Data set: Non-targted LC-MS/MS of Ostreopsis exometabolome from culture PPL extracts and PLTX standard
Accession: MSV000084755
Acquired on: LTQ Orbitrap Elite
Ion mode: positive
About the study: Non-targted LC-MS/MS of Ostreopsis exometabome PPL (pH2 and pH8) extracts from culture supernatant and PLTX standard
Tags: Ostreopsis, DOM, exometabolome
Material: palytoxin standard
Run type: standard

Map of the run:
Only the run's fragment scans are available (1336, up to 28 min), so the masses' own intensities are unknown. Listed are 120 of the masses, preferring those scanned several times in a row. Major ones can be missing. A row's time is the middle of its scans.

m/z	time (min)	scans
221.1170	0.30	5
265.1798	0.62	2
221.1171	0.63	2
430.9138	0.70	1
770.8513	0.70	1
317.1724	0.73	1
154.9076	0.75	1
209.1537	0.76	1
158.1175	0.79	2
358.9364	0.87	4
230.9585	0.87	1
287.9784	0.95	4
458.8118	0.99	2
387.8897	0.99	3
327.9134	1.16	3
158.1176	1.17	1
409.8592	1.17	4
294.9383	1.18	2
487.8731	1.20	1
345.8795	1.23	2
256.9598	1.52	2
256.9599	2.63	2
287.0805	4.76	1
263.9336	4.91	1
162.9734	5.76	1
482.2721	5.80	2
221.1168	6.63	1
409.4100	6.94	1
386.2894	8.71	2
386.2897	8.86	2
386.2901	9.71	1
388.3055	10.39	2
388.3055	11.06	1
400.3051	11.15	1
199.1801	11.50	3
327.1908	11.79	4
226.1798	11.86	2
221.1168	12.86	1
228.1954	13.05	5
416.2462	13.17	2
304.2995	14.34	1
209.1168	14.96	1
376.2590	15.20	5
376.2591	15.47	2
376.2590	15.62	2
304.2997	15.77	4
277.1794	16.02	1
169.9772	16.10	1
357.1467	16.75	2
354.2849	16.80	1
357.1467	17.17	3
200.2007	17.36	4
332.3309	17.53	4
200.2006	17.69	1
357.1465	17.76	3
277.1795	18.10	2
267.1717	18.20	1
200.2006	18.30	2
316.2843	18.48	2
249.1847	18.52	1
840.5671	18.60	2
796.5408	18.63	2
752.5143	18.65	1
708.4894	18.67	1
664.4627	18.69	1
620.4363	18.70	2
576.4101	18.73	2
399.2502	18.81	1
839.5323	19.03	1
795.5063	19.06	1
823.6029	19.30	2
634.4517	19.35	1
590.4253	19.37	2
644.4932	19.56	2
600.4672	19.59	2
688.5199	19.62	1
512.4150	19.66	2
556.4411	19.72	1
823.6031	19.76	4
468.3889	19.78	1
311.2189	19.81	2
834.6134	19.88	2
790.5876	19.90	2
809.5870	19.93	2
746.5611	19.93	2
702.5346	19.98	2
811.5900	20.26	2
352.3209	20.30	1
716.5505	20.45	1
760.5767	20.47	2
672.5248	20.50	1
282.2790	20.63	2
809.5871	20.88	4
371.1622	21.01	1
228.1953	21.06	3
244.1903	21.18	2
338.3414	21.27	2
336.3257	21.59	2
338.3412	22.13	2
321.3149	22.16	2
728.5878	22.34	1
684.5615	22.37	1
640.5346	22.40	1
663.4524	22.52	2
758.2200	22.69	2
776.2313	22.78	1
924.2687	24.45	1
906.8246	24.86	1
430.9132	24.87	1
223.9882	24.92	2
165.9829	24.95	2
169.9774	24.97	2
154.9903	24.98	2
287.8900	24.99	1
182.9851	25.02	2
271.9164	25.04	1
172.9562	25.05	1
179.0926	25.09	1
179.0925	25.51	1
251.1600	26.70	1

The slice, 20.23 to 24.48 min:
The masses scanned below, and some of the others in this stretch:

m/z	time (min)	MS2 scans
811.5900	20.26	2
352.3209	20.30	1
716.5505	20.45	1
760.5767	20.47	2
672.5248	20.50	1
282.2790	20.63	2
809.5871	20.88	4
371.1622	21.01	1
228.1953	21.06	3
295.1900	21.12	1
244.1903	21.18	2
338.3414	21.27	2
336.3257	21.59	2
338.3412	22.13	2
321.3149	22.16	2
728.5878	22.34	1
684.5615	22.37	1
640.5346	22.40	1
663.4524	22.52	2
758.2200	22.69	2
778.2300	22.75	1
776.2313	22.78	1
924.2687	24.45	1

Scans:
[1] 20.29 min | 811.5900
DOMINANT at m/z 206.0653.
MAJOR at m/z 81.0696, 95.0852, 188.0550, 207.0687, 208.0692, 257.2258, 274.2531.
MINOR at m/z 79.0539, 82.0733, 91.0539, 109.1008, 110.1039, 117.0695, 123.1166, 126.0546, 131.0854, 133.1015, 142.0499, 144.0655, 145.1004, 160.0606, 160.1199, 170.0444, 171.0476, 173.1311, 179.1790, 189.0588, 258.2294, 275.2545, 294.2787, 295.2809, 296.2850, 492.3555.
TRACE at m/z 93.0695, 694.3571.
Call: Not annotated.

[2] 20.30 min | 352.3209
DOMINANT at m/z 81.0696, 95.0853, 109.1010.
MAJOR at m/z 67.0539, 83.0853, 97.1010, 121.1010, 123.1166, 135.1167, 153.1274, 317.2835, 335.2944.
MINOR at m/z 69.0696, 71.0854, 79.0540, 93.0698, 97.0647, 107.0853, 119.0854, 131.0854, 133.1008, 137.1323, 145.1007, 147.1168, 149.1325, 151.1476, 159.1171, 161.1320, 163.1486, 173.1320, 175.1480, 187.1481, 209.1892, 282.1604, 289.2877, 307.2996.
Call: Losses from the precursor: NH3 to 335.2944, H2O + NH3 to 317.2835, CH3NO to 307.2996. C22H42NO2+; most likely C22H38O2 as [M+NH4]+. No structure assigned. Likely class: Fatty Acyls.

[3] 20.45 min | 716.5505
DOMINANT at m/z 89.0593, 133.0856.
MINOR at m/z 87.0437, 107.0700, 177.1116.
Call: Fragments: 133.0856 C6H13O3+, 107.0700 C4H11O3+, 89.0593 C4H9O2+, 87.0437 C4H7O2+. C36H78NO12+; most likely C36H74O12 as [M+NH4]+. No structure assigned. Likely class: Organooxygen compounds.
Ranked candidates for C36H74O12 [M+NH4]+:
CCCCCCCCCCCCCCOCCOCCOCCOCCOCCOCCOCCOCCOCCOCCOCCO (0.46)
none of these (0.54)

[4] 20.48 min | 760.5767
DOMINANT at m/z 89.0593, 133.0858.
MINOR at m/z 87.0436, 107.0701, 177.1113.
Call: Fragments: 133.0858 C6H13O3+, 89.0593 C4H9O2+. [M+NH4]+ of C38H78O13; a weak lead is CCCCCCCCCCCCCCOCCOCCOCCOCCOCCOCCOCCOCCOCCOCCOCCOCCO or something close to it. Likely class: Organooxygen compounds.

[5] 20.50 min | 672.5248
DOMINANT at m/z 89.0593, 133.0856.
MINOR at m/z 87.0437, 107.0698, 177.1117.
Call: C34H74NO11+; most likely C34H70O11 as [M+NH4]+. No structure assigned.
Ranked candidates for C34H70O11 [M+NH4]+:
CCCCCCCCCCCCCCOCCOCCOCCOCCOCCOCCOCCOCCOCCOCCO (0.28)
CCCCCCCCCCCCC(C)OCCOCCOCCOCCOCCOCCOCCOCCOCCOCCO (in silico) (0.05)
none of these (0.67)

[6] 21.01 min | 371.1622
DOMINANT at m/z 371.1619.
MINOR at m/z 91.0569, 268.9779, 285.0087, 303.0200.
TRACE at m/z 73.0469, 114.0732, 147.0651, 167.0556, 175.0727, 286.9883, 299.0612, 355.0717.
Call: Reads as siloxane background ion.

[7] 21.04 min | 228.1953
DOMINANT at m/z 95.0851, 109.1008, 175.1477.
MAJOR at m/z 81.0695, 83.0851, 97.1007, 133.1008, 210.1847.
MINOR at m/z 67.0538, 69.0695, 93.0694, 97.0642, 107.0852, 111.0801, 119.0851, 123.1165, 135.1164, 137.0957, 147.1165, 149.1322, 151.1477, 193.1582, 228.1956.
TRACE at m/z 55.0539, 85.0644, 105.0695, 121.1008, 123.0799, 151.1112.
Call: Ion formula C13H26NO2+; adduct and structure open. Likely class: Fatty Acyls.

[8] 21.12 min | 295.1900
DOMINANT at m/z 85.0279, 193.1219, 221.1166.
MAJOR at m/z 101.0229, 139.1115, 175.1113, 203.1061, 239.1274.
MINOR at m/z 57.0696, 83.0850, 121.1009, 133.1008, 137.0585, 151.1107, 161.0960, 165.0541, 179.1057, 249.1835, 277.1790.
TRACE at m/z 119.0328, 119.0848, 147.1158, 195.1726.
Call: Losses from the precursor: C4H8 to 239.1274. C17H27O4+; most likely C17H26O4 as [M+H]+. No structure assigned.

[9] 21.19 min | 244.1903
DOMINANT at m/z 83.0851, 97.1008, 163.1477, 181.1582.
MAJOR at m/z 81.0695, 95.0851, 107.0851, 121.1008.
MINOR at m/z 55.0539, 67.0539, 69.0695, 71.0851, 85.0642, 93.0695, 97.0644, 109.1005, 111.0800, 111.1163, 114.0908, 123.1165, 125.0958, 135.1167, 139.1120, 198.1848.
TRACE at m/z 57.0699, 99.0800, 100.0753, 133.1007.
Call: Ion formula C13H26NO3+; adduct and structure open.

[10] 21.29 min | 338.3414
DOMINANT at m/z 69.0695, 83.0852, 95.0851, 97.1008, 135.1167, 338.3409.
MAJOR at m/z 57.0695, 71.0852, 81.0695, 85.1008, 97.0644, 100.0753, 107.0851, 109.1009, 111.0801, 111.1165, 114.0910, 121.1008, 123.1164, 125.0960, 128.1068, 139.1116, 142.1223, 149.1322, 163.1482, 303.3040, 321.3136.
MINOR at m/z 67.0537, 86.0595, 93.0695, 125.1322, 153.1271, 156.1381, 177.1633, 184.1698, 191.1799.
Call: Losses from the precursor: NH3 to 321.3136, H2O + NH3 to 303.3040. C22H44NO+; most likely C22H43NO as [M+H]+. No structure assigned. Likely class: Fatty Acyls.

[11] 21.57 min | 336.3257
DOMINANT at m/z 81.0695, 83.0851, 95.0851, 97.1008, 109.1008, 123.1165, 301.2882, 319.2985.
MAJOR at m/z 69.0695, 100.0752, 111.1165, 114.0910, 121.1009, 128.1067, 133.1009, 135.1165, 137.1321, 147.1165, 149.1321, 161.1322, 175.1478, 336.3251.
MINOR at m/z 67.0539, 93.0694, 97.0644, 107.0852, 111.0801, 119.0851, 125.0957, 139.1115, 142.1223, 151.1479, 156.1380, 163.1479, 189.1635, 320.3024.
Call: Assigned product ions: 319.2985 C22H39O+, 95.0851 C7H11+. C22H42NO+; most likely C22H41NO as [M+H]+. No structure assigned.

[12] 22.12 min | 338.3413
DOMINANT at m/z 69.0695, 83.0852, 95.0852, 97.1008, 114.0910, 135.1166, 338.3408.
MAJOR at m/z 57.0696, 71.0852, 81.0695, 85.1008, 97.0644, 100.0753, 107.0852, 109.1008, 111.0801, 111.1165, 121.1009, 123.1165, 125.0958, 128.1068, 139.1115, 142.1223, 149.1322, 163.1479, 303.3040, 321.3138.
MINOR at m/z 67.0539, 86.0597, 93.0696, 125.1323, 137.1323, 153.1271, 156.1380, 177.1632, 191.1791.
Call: C22H43NO, seen as [M+H]+: FA 22:1 amide. Belongs to fatty acid amide.

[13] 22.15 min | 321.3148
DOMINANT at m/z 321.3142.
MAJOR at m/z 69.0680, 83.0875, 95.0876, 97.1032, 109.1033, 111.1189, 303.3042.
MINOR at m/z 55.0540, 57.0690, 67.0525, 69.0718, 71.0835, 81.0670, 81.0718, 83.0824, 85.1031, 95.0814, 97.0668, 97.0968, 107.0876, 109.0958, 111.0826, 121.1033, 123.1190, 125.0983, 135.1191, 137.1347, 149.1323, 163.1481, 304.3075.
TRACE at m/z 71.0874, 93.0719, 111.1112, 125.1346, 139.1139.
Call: Appears at about the same time as scan 12, and the two masses fit one molecule, C22H43NO, as [M+H]+ there and [M+H-NH3]+ here. That would make the ion C22H41O+.

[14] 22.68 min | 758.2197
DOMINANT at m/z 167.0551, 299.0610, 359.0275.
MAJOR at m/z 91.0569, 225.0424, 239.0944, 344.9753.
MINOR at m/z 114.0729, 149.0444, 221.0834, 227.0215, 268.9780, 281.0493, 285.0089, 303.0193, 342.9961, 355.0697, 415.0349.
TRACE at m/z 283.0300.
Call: Reads as siloxane background ion.

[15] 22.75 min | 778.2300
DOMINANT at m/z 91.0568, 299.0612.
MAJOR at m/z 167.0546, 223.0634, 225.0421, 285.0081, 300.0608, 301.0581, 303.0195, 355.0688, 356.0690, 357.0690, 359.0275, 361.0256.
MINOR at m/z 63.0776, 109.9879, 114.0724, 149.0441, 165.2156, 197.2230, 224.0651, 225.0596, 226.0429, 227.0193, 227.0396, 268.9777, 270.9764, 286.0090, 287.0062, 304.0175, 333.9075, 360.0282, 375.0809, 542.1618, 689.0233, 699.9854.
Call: Reads as siloxane background ion.

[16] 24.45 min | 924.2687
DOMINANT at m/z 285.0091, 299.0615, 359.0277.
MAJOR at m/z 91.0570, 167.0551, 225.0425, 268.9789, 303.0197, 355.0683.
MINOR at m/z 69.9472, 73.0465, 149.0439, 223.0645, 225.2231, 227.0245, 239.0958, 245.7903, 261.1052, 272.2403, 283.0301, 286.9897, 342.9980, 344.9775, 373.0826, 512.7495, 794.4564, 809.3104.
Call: Reads as siloxane background ion.

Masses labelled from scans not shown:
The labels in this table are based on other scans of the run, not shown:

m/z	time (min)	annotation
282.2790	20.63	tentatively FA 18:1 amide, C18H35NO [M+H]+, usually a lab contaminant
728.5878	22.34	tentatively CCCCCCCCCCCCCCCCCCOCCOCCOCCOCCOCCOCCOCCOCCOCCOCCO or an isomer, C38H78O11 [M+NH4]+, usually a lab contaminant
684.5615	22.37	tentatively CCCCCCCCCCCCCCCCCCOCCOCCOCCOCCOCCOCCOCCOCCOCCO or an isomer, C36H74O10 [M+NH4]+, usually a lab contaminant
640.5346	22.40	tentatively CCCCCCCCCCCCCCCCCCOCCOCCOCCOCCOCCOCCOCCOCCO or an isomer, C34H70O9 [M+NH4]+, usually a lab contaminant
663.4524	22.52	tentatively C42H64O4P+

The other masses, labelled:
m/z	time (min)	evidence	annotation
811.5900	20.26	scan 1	no label
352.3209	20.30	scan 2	probably C22H38O2 [M+NH4]+
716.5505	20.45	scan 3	probably C36H74O12 [M+NH4]+
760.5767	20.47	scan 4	tentatively CCCCCCCCCCCCCCOCCOCCOCCOCCOCCOCCOCCOCCOCCOCCOCCOCCO or an isomer, C38H78O13 [M+NH4]+, usually a lab contaminant
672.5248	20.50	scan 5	probably C34H70O11 [M+NH4]+
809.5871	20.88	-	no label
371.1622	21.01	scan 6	probably a siloxane background ion
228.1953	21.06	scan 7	C13H26NO2+
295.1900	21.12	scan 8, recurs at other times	probably C17H26O4 [M+H]+ (perhaps background, or a peak's tail)
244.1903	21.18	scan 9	C13H26NO3+
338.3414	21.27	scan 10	probably C22H43NO [M+H]+
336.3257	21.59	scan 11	probably C22H41NO [M+H]+
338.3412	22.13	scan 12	putatively FA 22:1 amide, C22H43NO [M+H]+, usually a lab contaminant
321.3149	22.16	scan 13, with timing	probably [M+H-NH3]+ of the molecule that gives 338.3412 (putatively FA 22:1 amide), usually a lab contaminant
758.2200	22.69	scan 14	probably a siloxane background ion
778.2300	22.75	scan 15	probably a siloxane background ion
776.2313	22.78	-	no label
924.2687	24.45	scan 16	probably a siloxane background ion

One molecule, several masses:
- At 22.13 min, 2 masses probably come from one molecule, putatively FA 22:1 amide (C22H43NO), usually a lab contaminant: 338.3412 [M+H]+ and 321.3149 [M+H-NH3]+.